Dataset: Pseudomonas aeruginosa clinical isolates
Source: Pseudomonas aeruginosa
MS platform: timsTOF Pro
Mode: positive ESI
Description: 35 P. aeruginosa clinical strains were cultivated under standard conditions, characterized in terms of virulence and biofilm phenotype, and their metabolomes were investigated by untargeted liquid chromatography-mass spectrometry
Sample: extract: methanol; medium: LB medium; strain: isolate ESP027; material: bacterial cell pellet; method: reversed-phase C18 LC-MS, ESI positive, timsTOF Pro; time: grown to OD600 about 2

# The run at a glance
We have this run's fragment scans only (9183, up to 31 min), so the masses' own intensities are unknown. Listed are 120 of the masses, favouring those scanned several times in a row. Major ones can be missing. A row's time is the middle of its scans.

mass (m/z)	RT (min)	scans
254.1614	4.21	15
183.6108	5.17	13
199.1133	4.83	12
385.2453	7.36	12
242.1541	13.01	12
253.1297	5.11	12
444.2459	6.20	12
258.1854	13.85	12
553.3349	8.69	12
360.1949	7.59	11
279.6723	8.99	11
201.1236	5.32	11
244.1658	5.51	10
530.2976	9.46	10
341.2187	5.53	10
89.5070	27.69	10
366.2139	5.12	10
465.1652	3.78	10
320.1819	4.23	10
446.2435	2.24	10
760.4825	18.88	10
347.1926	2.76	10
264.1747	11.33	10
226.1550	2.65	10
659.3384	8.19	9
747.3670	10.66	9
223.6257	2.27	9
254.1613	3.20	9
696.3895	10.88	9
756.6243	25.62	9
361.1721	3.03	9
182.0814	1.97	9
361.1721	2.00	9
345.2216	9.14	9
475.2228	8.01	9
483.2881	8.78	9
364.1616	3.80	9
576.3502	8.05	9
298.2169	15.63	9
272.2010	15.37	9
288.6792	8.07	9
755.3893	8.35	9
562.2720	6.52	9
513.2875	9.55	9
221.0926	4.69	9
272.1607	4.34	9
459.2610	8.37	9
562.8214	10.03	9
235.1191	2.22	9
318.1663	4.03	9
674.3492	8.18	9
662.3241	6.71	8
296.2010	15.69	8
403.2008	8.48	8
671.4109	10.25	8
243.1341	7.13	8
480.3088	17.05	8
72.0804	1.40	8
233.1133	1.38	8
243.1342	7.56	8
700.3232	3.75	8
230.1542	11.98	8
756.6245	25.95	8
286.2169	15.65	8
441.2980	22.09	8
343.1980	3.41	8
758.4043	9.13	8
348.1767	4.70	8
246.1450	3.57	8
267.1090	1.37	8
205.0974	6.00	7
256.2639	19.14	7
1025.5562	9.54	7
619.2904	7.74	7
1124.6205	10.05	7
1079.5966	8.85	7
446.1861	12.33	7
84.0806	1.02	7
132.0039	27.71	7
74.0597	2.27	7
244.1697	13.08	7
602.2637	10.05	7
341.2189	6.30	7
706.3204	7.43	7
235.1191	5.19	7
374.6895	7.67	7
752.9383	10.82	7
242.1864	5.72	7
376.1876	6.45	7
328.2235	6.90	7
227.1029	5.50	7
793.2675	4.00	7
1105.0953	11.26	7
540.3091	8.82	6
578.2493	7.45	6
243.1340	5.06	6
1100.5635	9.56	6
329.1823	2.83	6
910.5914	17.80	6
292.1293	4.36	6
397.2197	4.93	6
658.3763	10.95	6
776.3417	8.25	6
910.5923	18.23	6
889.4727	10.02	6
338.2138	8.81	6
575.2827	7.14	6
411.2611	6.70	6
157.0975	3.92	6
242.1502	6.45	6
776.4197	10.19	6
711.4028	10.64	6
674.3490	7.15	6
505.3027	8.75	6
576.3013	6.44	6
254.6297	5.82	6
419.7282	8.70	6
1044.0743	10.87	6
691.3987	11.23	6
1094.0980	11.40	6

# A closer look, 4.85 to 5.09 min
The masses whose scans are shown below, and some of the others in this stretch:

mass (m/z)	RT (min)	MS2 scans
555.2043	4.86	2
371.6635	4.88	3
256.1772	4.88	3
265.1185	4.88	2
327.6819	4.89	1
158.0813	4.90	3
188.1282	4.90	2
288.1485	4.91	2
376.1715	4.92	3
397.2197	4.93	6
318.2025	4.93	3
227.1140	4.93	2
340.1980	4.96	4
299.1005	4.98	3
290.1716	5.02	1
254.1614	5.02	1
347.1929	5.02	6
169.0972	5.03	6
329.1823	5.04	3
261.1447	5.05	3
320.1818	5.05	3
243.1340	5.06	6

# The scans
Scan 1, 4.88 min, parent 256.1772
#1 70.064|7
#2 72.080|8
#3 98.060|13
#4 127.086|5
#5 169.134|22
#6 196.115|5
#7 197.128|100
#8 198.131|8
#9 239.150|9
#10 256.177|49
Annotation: Likely formula C11H21N5O2 ([M+H]+, ion C11H22N5O2+). Confidence 0.97.
Structure candidates for C11H21N5O2 [M+H]+, most likely first:
CC(C)C1NC(=O)C(CCCNC(=N)N)NC1=O (in silico): 0.18
other: 0.82
Annotated peaks:
m/z 70.064 C4H8N+
m/z 72.080 C4H10N+
m/z 98.060 C5H8NO+
m/z 127.086 C6H11N2O+
m/z 169.134 C9H17N2O+ loss of C2H5N3O
m/z 197.128 C10H17N2O2+ loss of CH5N3
m/z 239.150 C11H19N4O2+ loss of NH3
m/z 256.177 C11H22N5O2+ precursor

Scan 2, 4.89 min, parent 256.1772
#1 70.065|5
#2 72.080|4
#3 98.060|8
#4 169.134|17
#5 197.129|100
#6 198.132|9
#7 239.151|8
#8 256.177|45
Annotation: Likely formula C11H21N5O2 ([M+H]+, ion C11H22N5O2+). Confidence 0.99.
Structure candidates for C11H21N5O2 [M+H]+, most likely first:
CC(C)C1NC(=O)C(CCCNC(=N)N)NC1=O (in silico): 0.18
other: 0.82
Annotated peaks:
m/z 70.065 C4H8N+
m/z 72.080 C4H10N+
m/z 98.060 C5H8NO+
m/z 169.134 C9H17N2O+ loss of C2H5N3O
m/z 197.129 C10H17N2O2+ loss of CH5N3
m/z 239.151 C11H19N4O2+ loss of NH3
m/z 256.177 C11H22N5O2+ precursor

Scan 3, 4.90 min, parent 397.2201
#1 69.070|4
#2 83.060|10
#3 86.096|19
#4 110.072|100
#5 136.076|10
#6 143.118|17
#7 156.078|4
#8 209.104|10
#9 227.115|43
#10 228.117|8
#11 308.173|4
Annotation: Likely formula C17H28N6O5 ([M+H]+, ion C17H29N6O5+). Confidence 0.96.
Structure candidates for C17H28N6O5 [M+H]+, most likely first:
CC(C)CC(NC(=O)CN)C(=O)NC(Cc1cnc[nH]1)C(=O)NC(C)C(=O)O (in silico): 0.12
CCC(C)C(NC(=O)CN)C(=O)NC(Cc1cnc[nH]1)C(=O)NC(C)C(=O)O (in silico): 0.10
other: 0.78
Annotated peaks:
m/z 69.070 C5H9+
m/z 83.060 C4H7N2+
m/z 86.096 C5H12N+
m/z 110.072 C5H8N3+
m/z 136.076 C8H10NO+
m/z 143.118 C7H15N2O+
m/z 209.104 C9H13N4O2+
m/z 227.115 C9H15N4O3+
m/z 308.173 C14H22N5O3+ loss of C3H7NO2

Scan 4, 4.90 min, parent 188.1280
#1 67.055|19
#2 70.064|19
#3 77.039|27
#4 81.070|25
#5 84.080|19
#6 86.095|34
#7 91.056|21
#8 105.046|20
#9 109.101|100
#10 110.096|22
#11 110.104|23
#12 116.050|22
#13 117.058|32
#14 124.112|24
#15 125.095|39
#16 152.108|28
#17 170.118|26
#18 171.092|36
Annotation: Likely formula C9H17NO3 ([M+H]+, ion C9H18NO3+).

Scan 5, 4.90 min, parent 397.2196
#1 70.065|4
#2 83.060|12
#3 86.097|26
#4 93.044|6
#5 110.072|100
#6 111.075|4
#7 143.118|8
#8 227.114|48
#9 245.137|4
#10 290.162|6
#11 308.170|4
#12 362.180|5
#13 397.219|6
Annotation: Likely formula C17H28N6O5 ([M+H]+, ion C17H29N6O5+). Confidence 0.93. Class: Polypeptides.
Annotated peaks:
m/z 70.065 C4H8N+
m/z 83.060 C4H7N2+
m/z 86.097 C5H12N+
m/z 110.072 C5H8N3+
m/z 143.118 C7H15N2O+
m/z 227.114 C9H15N4O3+
m/z 290.162 C14H20N5O2+
m/z 397.219 C17H29N6O5+ precursor

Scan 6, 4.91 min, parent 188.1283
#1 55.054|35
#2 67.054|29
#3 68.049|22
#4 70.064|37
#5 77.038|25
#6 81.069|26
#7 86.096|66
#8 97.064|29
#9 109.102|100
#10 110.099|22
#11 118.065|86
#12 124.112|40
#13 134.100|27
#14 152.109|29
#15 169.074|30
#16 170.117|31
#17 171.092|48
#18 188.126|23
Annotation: Composition C9H18NO3+; not identified further. Confidence 0.99.
Structure candidates for C9H17NO3 [M+H]+, most likely first:
8-amino-7-oxononanoic acid, CC(N)C(=O)CCCCCC(=O)O: 0.20
2-Butenyl-4-methyl-threonine, CC=CCC(C)C(O)C(N)C(=O)O: 0.05
other: 0.75
Annotated peaks:
m/z 55.054 C4H7+
m/z 67.054 C5H7+
m/z 68.049 C4H6N+
m/z 81.069 C6H9+
m/z 86.096 C5H12N+
m/z 97.064 C6H9O+ loss of C3H9NO2
m/z 109.102 C8H13+ loss of CH5NO3
m/z 118.065 C8H8N+
m/z 124.112 C8H14N+ loss of CH2O2 + H2O

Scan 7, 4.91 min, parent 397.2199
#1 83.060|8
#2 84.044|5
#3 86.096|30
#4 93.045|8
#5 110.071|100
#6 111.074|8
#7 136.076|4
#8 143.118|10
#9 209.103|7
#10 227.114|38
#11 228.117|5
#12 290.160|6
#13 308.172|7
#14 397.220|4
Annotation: Likely formula C17H28N6O5 ([M+H]+, ion C17H29N6O5+). Confidence 0.97. Class: Polypeptides.
Structure candidates for C17H28N6O5 [M+H]+, most likely first:
CCC(C)C(NC(=O)CN)C(=O)NC(Cc1cnc[nH]1)C(=O)NC(C)C(=O)O (in silico): 0.18
other: 0.82
Annotated peaks:
m/z 83.060 C4H7N2+
m/z 84.044 C4H6NO+
m/z 86.096 C5H12N+
m/z 93.045 C5H5N2+
m/z 110.071 C5H8N3+
m/z 136.076 C8H10NO+
m/z 143.118 C7H15N2O+
m/z 209.103 C9H13N4O2+
m/z 227.114 C9H15N4O3+
m/z 308.172 C14H22N5O3+ loss of C3H7NO2
m/z 397.220 C17H29N6O5+ precursor

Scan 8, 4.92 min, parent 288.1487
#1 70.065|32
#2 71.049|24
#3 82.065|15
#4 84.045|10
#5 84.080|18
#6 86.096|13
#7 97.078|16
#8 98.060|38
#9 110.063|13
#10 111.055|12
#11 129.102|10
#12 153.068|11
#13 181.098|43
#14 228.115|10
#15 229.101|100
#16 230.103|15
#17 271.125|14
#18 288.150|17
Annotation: Ion formula probably C11H22N5O2S+. Confidence 0.58.
Structure candidates for C11H21N5O2S [M+H]+, most likely first:
CSCCC1NC(=O)C(CCCNC(=N)N)NC1=O (in silico): 0.11
other: 0.89
Annotated peaks:
m/z 70.065 C4H8N+
m/z 71.049 C4H7O+
m/z 82.065 C5H8N+
m/z 84.045 C4H6NO+
m/z 84.080 C5H10N+
m/z 86.096 C5H12N+
m/z 98.060 C5H8NO+
m/z 111.055 C5H7N2O+
m/z 129.102 C6H13N2O+
m/z 181.098 C9H13N2O2+
m/z 229.101 C10H17N2O2S+ loss of CH5N3
m/z 288.150 C11H22N5O2S+ precursor

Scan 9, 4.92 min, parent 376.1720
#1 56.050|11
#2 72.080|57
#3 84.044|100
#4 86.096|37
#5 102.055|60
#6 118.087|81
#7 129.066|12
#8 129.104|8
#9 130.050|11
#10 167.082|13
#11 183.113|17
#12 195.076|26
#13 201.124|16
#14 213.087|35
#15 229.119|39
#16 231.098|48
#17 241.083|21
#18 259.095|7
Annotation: [M+H]+ of C15H25N3O8; a weak lead is Glu-Glu-Val, CC(C)C(NC(=O)C(CCC(=O)O)NC(=O)C(N)CCC(=O)O)C(=O)O or something close to it. Confidence 0.57. Class: Polypeptides.
Annotated peaks:
m/z 56.050 C3H6N+
m/z 72.080 C4H10N+
m/z 84.044 C4H6NO+
m/z 86.096 C5H12N+
m/z 102.055 C4H8NO2+
m/z 118.087 C5H12NO2+
m/z 129.066 C5H9N2O2+
m/z 130.050 C5H8NO3+
m/z 167.082 C8H11N2O2+
m/z 183.113 C9H15N2O2+
m/z 195.076 C9H11N2O3+
m/z 201.124 C9H17N2O3+
m/z 213.087 C9H13N2O4+
m/z 229.119 C10H17N2O4+
m/z 231.098 C9H15N2O5+

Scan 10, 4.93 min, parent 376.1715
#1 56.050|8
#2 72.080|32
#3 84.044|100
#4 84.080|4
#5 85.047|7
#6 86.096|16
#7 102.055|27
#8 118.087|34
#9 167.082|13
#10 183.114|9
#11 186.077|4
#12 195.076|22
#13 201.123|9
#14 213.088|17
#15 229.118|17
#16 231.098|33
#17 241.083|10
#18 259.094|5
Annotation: [M+H]+ of C15H25N3O8; a weak lead is Glu-Glu-Val, CC(C)C(NC(=O)C(CCC(=O)O)NC(=O)C(N)CCC(=O)O)C(=O)O or something close to it. Confidence 0.57. Class: Polypeptides.
Annotated peaks:
m/z 56.050 C3H6N+
m/z 72.080 C4H10N+
m/z 84.044 C4H6NO+
m/z 84.080 C5H10N+
m/z 86.096 C5H12N+
m/z 102.055 C4H8NO2+
m/z 118.087 C5H12NO2+
m/z 167.082 C8H11N2O2+
m/z 183.114 C9H15N2O2+
m/z 186.077 C8H12NO4+
m/z 195.076 C9H11N2O3+
m/z 201.123 C9H17N2O3+
m/z 213.088 C9H13N2O4+
m/z 229.118 C10H17N2O4+
m/z 231.098 C9H15N2O5+
m/z 241.083 C10H13N2O5+
m/z 259.094 C10H15N2O6+

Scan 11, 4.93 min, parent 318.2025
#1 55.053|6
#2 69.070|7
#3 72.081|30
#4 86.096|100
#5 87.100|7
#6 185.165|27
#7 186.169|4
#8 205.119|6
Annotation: Likely formula C14H27N3O5 ([M+H]+, ion C14H28N3O5+). Confidence 0.97.
Structure candidates for C14H27N3O5 [M+H]+, most likely first:
Val-Ile-Ser, CCC(C)C(NC(=O)C(N)C(C)C)C(=O)NC(CO)C(=O)O: 0.13
Val-Leu-Ser, CC(C)CC(NC(=O)C(N)C(C)C)C(=O)NC(CO)C(=O)O: 0.06
Ile-Val-Ser, CCC(C)C(N)C(=O)NC(C(=O)NC(CO)C(=O)O)C(C)C: 0.06
Leu-Val-Ser, CC(C)CC(N)C(=O)NC(C(=O)NC(CO)C(=O)O)C(C)C: 0.03
other: 0.72
Annotated peaks:
m/z 55.053 C4H7+
m/z 69.070 C5H9+
m/z 72.081 C4H10N+
m/z 86.096 C5H12N+
m/z 185.165 C10H21N2O+
m/z 205.119 C8H17N2O4+

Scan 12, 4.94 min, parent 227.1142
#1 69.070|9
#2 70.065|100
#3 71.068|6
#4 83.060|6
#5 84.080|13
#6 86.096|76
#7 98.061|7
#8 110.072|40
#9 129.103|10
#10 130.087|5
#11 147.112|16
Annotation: Composition C9H15N4O3+; not identified further. May be an in-source fragment. Confidence 0.96.
Annotated peaks:
m/z 69.070 C5H9+
m/z 70.065 C4H8N+
m/z 83.060 C4H7N2+
m/z 84.080 C5H10N+
m/z 86.096 C5H12N+
m/z 98.061 C5H8NO+
m/z 110.072 C5H8N3+
m/z 129.103 C6H13N2O+ loss of C3H2N2O2
m/z 130.087 C6H12NO2+ loss of C3H3N3O

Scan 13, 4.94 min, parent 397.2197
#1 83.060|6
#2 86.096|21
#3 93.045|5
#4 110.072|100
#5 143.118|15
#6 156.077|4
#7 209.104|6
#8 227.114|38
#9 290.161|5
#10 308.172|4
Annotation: Likely formula C17H28N6O5 ([M+H]+, ion C17H29N6O5+). Confidence 0.99.
Structure candidates for C17H28N6O5 [M+H]+, most likely first:
CC(C)CC(NC(=O)CN)C(=O)NC(Cc1cnc[nH]1)C(=O)NC(C)C(=O)O (in silico): 0.12
CCC(C)C(NC(=O)CN)C(=O)NC(Cc1cnc[nH]1)C(=O)NC(C)C(=O)O (in silico): 0.10
other: 0.78
Annotated peaks:
m/z 83.060 C4H7N2+
m/z 86.096 C5H12N+
m/z 93.045 C5H5N2+
m/z 110.072 C5H8N3+
m/z 143.118 C7H15N2O+
m/z 156.077 C6H10N3O2+
m/z 209.104 C9H13N4O2+
m/z 227.114 C9H15N4O3+
m/z 290.161 C14H20N5O2+
m/z 308.172 C14H22N5O3+ loss of C3H7NO2

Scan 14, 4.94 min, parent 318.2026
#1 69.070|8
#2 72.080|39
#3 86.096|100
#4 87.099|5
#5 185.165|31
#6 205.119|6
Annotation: Likely formula C14H27N3O5 ([M+H]+, ion C14H28N3O5+). Confidence 0.98. Class: Polypeptides.
Structure candidates for C14H27N3O5 [M+H]+, most likely first:
Val-Ile-Ser, CCC(C)C(NC(=O)C(N)C(C)C)C(=O)NC(CO)C(=O)O: 0.13
Val-Leu-Ser, CC(C)CC(NC(=O)C(N)C(C)C)C(=O)NC(CO)C(=O)O: 0.06
Ile-Val-Ser, CCC(C)C(N)C(=O)NC(C(=O)NC(CO)C(=O)O)C(C)C: 0.06
Leu-Val-Ser, CC(C)CC(N)C(=O)NC(C(=O)NC(CO)C(=O)O)C(C)C: 0.03
other: 0.72
Annotated peaks:
m/z 69.070 C5H9+
m/z 72.080 C4H10N+
m/z 86.096 C5H12N+
m/z 185.165 C10H21N2O+
m/z 205.119 C8H17N2O4+

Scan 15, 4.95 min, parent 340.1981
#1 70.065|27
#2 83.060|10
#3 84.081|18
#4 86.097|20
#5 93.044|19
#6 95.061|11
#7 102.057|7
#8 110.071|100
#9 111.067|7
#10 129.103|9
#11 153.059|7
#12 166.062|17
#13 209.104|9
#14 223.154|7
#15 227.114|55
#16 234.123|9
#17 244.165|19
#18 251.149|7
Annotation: Likely formula C15H25N5O4 ([M+H]+, ion C15H26N5O4+). Confidence 1.00.
Structure candidates for C15H25N5O4 [M+H]+, most likely first:
CCC(C)C(N)C(=O)NC(Cc1cnc[nH]1)C(=O)NC(C)C(=O)O: 0.06
CC(C)CC(N)C(=O)NC(Cc1cnc[nH]1)C(=O)NC(C)C(=O)O: 0.05
other: 0.89
Annotated peaks:
m/z 70.065 C4H8N+
m/z 83.060 C4H7N2+
m/z 84.081 C5H10N+
m/z 86.097 C5H12N+
m/z 93.044 C5H5N2+
m/z 95.061 C5H7N2+
m/z 110.071 C5H8N3+
m/z 111.067 C4H7N4+
m/z 129.103 C6H13N2O+
m/z 166.062 C7H8N3O2+
m/z 209.104 C9H13N4O2+
m/z 227.114 C9H15N4O3+

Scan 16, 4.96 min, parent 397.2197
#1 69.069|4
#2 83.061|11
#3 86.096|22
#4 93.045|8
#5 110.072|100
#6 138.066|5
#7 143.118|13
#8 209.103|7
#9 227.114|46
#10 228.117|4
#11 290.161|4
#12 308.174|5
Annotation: Likely formula C17H28N6O5 ([M+H]+, ion C17H29N6O5+). Confidence 0.98.
Structure candidates for C17H28N6O5 [M+H]+, most likely first:
CC(C)CC(NC(=O)CN)C(=O)NC(Cc1cnc[nH]1)C(=O)NC(C)C(=O)O (in silico): 0.12
CCC(C)C(NC(=O)CN)C(=O)NC(Cc1cnc[nH]1)C(=O)NC(C)C(=O)O (in silico): 0.10
other: 0.78
Annotated peaks:
m/z 69.069 C5H9+
m/z 83.061 C4H7N2+
m/z 86.096 C5H12N+
m/z 93.045 C5H5N2+
m/z 110.072 C5H8N3+
m/z 138.066 C6H8N3O+
m/z 143.118 C7H15N2O+
m/z 209.103 C9H13N4O2+
m/z 227.114 C9H15N4O3+
m/z 290.161 C14H20N5O2+

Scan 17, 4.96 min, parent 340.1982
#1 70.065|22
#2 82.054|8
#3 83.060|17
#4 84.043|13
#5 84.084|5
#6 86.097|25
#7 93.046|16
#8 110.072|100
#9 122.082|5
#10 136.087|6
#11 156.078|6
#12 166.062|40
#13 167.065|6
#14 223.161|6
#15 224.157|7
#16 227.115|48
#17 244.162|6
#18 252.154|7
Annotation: Likely formula C15H25N5O4 ([M+H]+, ion C15H26N5O4+). Confidence 0.80.
Structure candidates for C15H25N5O4 [M+H]+, most likely first:
CC(C)CC(N)C(=O)NC(Cc1cnc[nH]1)C(=O)NC(C)C(=O)O: 0.05
CCC(C)C(NC(=O)C(N)Cc1cnc[nH]1)C(=O)NC(C)C(=O)O: 0.05
CCC(C)C(N)C(=O)NC(Cc1cnc[nH]1)C(=O)NC(C)C(=O)O: 0.05
CC(C)CC(NC(=O)C(N)Cc1cnc[nH]1)C(=O)NC(C)C(=O)O: 0.04
other: 0.81
Annotated peaks:
m/z 70.065 C4H8N+
m/z 83.060 C4H7N2+
m/z 86.097 C5H12N+
m/z 110.072 C5H8N3+
m/z 122.082 C4H12NO3+
m/z 136.087 C7H10N3+
m/z 156.078 C6H10N3O2+
m/z 166.062 C7H8N3O2+
m/z 227.115 C9H15N4O3+

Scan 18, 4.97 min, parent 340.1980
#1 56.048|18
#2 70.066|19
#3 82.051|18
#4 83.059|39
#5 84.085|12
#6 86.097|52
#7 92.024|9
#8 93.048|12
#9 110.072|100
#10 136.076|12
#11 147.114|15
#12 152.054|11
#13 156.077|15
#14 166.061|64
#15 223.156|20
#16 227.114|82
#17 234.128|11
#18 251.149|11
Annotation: Composition C15H26N5O4+; not identified further. Confidence 0.98.
Structure candidates for C15H25N5O4 [M+H]+, most likely first:
CC(C)CC(N)C(=O)NC(Cc1cnc[nH]1)C(=O)NC(C)C(=O)O: 0.09
CCC(C)C(N)C(=O)NC(Cc1cnc[nH]1)C(=O)NC(C)C(=O)O: 0.09
CC(C)CC(N)C(=O)NC(C)C(=O)NC(Cc1cnc[nH]1)C(=O)O: 0.06
CCC(C)C(NC(=O)C(N)Cc1cnc[nH]1)C(=O)NC(C)C(=O)O: 0.05
other: 0.71
Annotated peaks:
m/z 70.066 C4H8N+
m/z 86.097 C5H12N+
m/z 92.024 C4H2N3+
m/z 110.072 C5H8N3+
m/z 136.076 C8H10NO+
m/z 156.077 C6H10N3O2+
m/z 166.061 C7H8N3O2+
m/z 223.156 C11H19N4O+
m/z 227.114 C9H15N4O3+

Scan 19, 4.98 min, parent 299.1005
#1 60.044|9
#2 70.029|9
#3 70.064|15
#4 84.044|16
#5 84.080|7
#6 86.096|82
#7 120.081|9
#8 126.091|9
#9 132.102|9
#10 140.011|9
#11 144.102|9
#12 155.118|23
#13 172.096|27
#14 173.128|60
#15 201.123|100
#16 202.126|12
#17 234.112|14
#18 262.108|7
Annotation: Likely formula C9H19N2O7P ([M+H]+, ion C9H20N2O7P+). Confidence 0.92.
Structure candidates for C9H19N2O7P [M+H]+, most likely first:
CC(C)CC(NC(=O)C(N)COP(=O)(O)O)C(=O)O (in silico): 0.07
CCC(C)C(NC(=O)C(N)COP(=O)(O)O)C(=O)O (in silico): 0.04
other: 0.89
Annotated peaks:
m/z 60.044 C2H6NO+
m/z 70.029 C3H4NO+
m/z 84.044 C4H6NO+
m/z 84.080 C5H10N+
m/z 86.096 C5H12N+
m/z 120.081 C8H10N+
m/z 126.091 C7H12NO+
m/z 132.102 C6H14NO2+
m/z 140.011 C2H7NO4P+
m/z 144.102 C7H14NO2+
m/z 155.118 C8H15N2O+
m/z 172.096 C8H14NO3+
m/z 173.128 C8H17N2O2+
m/z 201.123 C9H17N2O3+ loss of H3PO4

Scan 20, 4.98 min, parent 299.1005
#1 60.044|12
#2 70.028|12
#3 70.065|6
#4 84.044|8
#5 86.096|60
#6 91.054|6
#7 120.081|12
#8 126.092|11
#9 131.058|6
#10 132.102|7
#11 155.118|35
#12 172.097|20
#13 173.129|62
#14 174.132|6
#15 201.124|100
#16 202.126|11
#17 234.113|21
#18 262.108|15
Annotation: Likely formula C9H19N2O7P ([M+H]+, ion C9H20N2O7P+). Confidence 0.93.
Structure candidates for C9H19N2O7P [M+H]+, most likely first:
CC(C)CC(NC(=O)C(N)COP(=O)(O)O)C(=O)O (in silico): 0.07
CCC(C)C(NC(=O)C(N)COP(=O)(O)O)C(=O)O (in silico): 0.04
other: 0.89
Annotated peaks:
m/z 60.044 C2H6NO+
m/z 70.028 C3H4NO+
m/z 70.065 C4H8N+
m/z 84.044 C4H6NO+
m/z 86.096 C5H12N+
m/z 91.054 C7H7+
m/z 120.081 C8H10N+
m/z 126.092 C7H12NO+
m/z 132.102 C6H14NO2+
m/z 155.118 C8H15N2O+
m/z 172.097 C8H14NO3+
m/z 173.129 C8H17N2O2+
m/z 201.124 C9H17N2O3+ loss of H3PO4

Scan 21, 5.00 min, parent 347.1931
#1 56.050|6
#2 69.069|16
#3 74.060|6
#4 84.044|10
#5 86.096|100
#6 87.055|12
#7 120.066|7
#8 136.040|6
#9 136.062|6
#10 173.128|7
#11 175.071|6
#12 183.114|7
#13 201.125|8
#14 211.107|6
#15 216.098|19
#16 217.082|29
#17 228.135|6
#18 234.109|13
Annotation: [M+H]+ of C14H26N4O6; a weak lead is Ile-Asn-Thr, CCC(C)C(N)C(=O)NC(CC(N)=O)C(=O)NC(C(=O)O)C(C)O or something close to it. Confidence 0.52. Class: Polypeptides.
Structure candidates for C14H26N4O6 [M+H]+, most likely first:
Ile-Asn-Thr, CCC(C)C(N)C(=O)NC(CC(N)=O)C(=O)NC(C(=O)O)C(C)O: 0.42
Leu-Asn-Thr, CC(C)CC(N)C(=O)NC(CC(N)=O)C(=O)NC(C(=O)O)C(C)O: 0.07
other: 0.51
Annotated peaks:
m/z 56.050 C3H6N+
m/z 69.069 C5H9+
m/z 74.060 C3H8NO+
m/z 84.044 C4H6NO+
m/z 86.096 C5H12N+
m/z 87.055 C3H7N2O+
m/z 120.066 C4H10NO3+
m/z 136.040 C7H6NO2+
m/z 173.128 C8H17N2O2+
m/z 175.071 C6H11N2O4+
m/z 211.107 C10H15N2O3+
m/z 216.098 C8H14N3O4+
m/z 217.082 C8H13N2O5+
m/z 228.135 C10H18N3O3+
m/z 234.109 C8H16N3O5+

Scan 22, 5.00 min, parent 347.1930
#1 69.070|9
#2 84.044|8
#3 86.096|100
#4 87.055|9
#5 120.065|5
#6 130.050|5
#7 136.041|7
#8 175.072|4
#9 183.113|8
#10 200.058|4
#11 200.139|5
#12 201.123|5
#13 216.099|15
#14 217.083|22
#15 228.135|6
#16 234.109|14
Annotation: [M+H]+ of C14H26N4O6; a weak lead is Ile-Asn-Thr, CCC(C)C(N)C(=O)NC(CC(N)=O)C(=O)NC(C(=O)O)C(C)O or something close to it. Confidence 0.52. Class: Polypeptides.
Structure candidates for C14H26N4O6 [M+H]+, most likely first:
Ile-Asn-Thr, CCC(C)C(N)C(=O)NC(CC(N)=O)C(=O)NC(C(=O)O)C(C)O: 0.42
Leu-Asn-Thr, CC(C)CC(N)C(=O)NC(CC(N)=O)C(=O)NC(C(=O)O)C(C)O: 0.07
other: 0.51
Annotated peaks:
m/z 69.070 C5H9+
m/z 84.044 C4H6NO+
m/z 86.096 C5H12N+
m/z 87.055 C3H7N2O+
m/z 120.065 C4H10NO3+
m/z 130.050 C5H8NO3+
m/z 175.072 C6H11N2O4+
m/z 183.113 C9H15N2O2+
m/z 200.139 C9H18N3O2+
m/z 201.123 C9H17N2O3+
m/z 216.099 C8H14N3O4+
m/z 217.083 C8H13N2O5+
m/z 228.135 C10H18N3O3+
m/z 234.109 C8H16N3O5+

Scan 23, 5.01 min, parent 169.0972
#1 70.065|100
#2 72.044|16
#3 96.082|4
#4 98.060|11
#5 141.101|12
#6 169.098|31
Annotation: [M+H]+ of C8H12N2O2, probably Cyclo(-Ala-Pro), CC1N=C(O)C2CCCN2C1=O. Confidence 0.71.
Structure candidates for C8H12N2O2 [M+H]+, most likely first:
Cyclo(-Ala-Pro), CC1N=C(O)C2CCCN2C1=O: 0.71
other: 0.29
Annotated peaks:
m/z 70.065 C4H8N+ pyrrolinium (proline/pyrrolidine immonium)
m/z 72.044 C3H6NO+ loss of C5H7NO
m/z 96.082 C6H10N+ loss of C2H3NO2
m/z 98.060 C5H8NO+ loss of C3H5NO
m/z 169.098 C8H13N2O2+ precursor

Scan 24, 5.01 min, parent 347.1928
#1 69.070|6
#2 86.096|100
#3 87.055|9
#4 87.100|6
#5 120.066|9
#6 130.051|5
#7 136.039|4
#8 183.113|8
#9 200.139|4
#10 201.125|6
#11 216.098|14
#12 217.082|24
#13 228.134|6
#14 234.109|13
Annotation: [M+H]+ of C14H26N4O6; a weak lead is Ile-Asn-Thr, CCC(C)C(N)C(=O)NC(CC(N)=O)C(=O)NC(C(=O)O)C(C)O or something close to it. Confidence 0.52. Class: Polypeptides.
Structure candidates for C14H26N4O6 [M+H]+, most likely first:
Ile-Asn-Thr, CCC(C)C(N)C(=O)NC(CC(N)=O)C(=O)NC(C(=O)O)C(C)O: 0.42
Leu-Asn-Thr, CC(C)CC(N)C(=O)NC(CC(N)=O)C(=O)NC(C(=O)O)C(C)O: 0.07
other: 0.51
Annotated peaks:
m/z 69.070 C5H9+
m/z 86.096 C5H12N+
m/z 87.055 C3H7N2O+
m/z 120.066 C4H10NO3+
m/z 130.051 C5H8NO3+
m/z 136.039 C7H6NO2+
m/z 183.113 C9H15N2O2+
m/z 200.139 C9H18N3O2+
m/z 216.098 C8H14N3O4+
m/z 217.082 C8H13N2O5+
m/z 228.134 C10H18N3O3+
m/z 234.109 C8H16N3O5+

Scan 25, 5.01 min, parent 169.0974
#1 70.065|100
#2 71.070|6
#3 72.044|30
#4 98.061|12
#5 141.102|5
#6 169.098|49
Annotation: [M+H]+ of C8H12N2O2; best candidate, uncertain: Cyclo(-Ala-Pro), CC1N=C(O)C2CCCN2C1=O. Confidence 0.70.
Structure candidates for C8H12N2O2 [M+H]+, most likely first:
Cyclo(-Ala-Pro), CC1N=C(O)C2CCCN2C1=O: 0.70
other: 0.30
Annotated peaks:
m/z 70.065 C4H8N+ loss of C4H5NO2
m/z 72.044 C3H6NO+ loss of C5H7NO
m/z 98.061 C5H8NO+ loss of C3H5NO
m/z 141.102 C7H13N2O+ loss of CO
m/z 169.098 C8H13N2O2+ precursor

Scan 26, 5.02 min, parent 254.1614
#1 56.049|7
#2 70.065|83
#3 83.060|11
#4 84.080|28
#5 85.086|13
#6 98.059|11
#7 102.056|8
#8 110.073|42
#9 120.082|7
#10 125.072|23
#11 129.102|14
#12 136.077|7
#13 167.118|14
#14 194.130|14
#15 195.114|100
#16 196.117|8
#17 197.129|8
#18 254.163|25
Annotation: Likely formula C11H19N5O2 ([M+H]+, ion C11H20N5O2+). This scan alone may not settle the call. Confidence 0.70.
Structure candidates for C11H19N5O2 [M+H]+, most likely first:
Verpacamide A, NC(N)=NCCCC1NC(=O)C2CCCN2C1=O: 0.31
other: 0.69
Annotated peaks:
m/z 56.049 C3H6N+
m/z 70.065 C4H8N+
m/z 83.060 C4H7N2+
m/z 84.080 C5H10N+
m/z 98.059 C5H8NO+
m/z 120.082 C8H10N+
m/z 125.072 C6H9N2O+
m/z 129.102 C6H13N2O+
m/z 136.077 C8H10NO+
m/z 167.118 C9H15N2O+ loss of C2H5N3O
m/z 195.114 C10H15N2O2+ loss of CH5N3
m/z 197.129 C10H17N2O2+ loss of CH3N3
m/z 254.163 C11H20N5O2+ precursor

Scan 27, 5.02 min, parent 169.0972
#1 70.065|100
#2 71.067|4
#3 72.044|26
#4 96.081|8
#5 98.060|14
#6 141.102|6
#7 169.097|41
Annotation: [M+H]+ of C8H12N2O2, probably Cyclo(-Ala-Pro), CC1N=C(O)C2CCCN2C1=O. Confidence 0.70.
Structure candidates for C8H12N2O2 [M+H]+, most likely first:
Cyclo(-Ala-Pro), CC1N=C(O)C2CCCN2C1=O: 0.70
other: 0.30
Annotated peaks:
m/z 70.065 C4H8N+ pyrrolinium (proline/pyrrolidine immonium)
m/z 72.044 C3H6NO+ loss of C5H7NO
m/z 96.081 C6H10N+ loss of C2H3NO2
m/z 98.060 C5H8NO+ loss of C3H5NO
m/z 141.102 C7H13N2O+ loss of CO
m/z 169.097 C8H13N2O2+ precursor

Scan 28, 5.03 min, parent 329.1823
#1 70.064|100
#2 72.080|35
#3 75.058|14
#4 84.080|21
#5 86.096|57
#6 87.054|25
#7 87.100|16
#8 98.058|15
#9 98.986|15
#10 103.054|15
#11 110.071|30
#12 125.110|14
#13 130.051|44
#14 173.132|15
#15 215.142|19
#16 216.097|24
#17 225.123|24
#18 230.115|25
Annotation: Ion formula probably C14H25N4O5+. This scan alone may not settle the call. Confidence 0.73.
Structure candidates for C14H24N4O5 [M+H]+, most likely first:
Asn-Pro-Val, CC(C)C(NC(=O)C1CCCN1C(=O)C(N)CC(N)=O)C(=O)O: 0.09
CC(C)C(N)C(=O)N1CCCC1C(=O)NCC(=O)NCC(=O)O: 0.07
CC(C)C(N)C(=O)NCC(=O)N1CCCC1C(=O)NCC(=O)O: 0.03
other: 0.81
Annotated peaks:
m/z 70.064 C4H8N+
m/z 72.080 C4H10N+
m/z 86.096 C5H12N+
m/z 103.054 C8H7+
m/z 110.071 C5H8N3+
m/z 215.142 C13H17N3+•
m/z 225.123 C11H17N2O3+
m/z 230.115 C9H16N3O4+ loss of C5H9NO

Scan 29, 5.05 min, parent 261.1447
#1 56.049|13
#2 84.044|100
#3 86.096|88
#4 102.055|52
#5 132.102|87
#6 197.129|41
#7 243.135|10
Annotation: [M+H]+ of C11H20N2O5; a weak lead is Glu-Leu, CC(C)CC(NC(=O)C(N)CCC(=O)O)C(=O)O or something close to it. Confidence 0.52.
Structure candidates for C11H20N2O5 [M+H]+, most likely first:
Glu-Leu, CC(C)CC(NC(=O)C(N)CCC(=O)O)C(=O)O: 0.49
glutamylisoleucine, CCC(C)C(NC(=O)C(N)CCC(=O)O)C(=O)O: 0.04
other: 0.47
Annotated peaks:
m/z 56.049 C3H6N+
m/z 84.044 C4H6NO+
m/z 86.096 C5H12N+
m/z 102.055 C4H8NO2+
m/z 132.102 C6H14NO2+
m/z 197.129 C10H17N2O2+ loss of CH2O2 + H2O
m/z 243.135 C11H19N2O4+ loss of H2O

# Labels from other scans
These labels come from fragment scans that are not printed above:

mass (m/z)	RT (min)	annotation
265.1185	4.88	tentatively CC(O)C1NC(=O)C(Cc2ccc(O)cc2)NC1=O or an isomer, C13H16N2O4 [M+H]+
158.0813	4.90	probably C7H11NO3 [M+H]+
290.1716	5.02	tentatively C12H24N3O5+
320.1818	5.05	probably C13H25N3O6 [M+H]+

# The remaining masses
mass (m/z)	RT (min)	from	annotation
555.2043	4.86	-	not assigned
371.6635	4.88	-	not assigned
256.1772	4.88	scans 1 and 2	probably C11H21N5O2 [M+H]+
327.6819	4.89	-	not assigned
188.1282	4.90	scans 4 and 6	probably C9H17NO3 [M+H]+
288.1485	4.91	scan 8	tentatively C11H22N5O2S+
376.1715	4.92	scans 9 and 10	tentatively Glu-Glu-Val or an isomer, C15H25N3O8 [M+H]+
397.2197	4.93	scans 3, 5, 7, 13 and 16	probably C17H28N6O5 [M+H]+
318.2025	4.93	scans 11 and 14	probably C14H27N3O5 [M+H]+
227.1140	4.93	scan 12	C9H15N4O3+
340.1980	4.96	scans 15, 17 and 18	probably C15H25N5O4 [M+H]+
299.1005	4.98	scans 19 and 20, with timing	probably C9H19N2O7P [M+H]+, though it may just be [M+K]+ of the molecule that gives 261.1447 (tentatively Glu-Leu or an isomer)
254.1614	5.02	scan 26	probably C11H19N5O2 [M+H]+
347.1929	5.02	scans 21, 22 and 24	tentatively Ile-Asn-Thr or an isomer, C14H26N4O6 [M+H]+
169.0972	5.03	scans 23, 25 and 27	likely Cyclo(-Ala-Pro), C8H12N2O2 [M+H]+
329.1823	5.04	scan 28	tentatively C14H25N4O5+
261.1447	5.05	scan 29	tentatively Glu-Leu or an isomer, C11H20N2O5 [M+H]+
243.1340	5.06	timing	probably [M+H-H2O]+ of the molecule that gives 261.1447 (tentatively Glu-Leu or an isomer)

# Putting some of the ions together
- At 5.05 min, 2 masses probably come from one molecule, tentatively Glu-Leu or an isomer (C11H20N2O5): 261.1447 [M+H]+ and 243.1340 [M+H-H2O]+.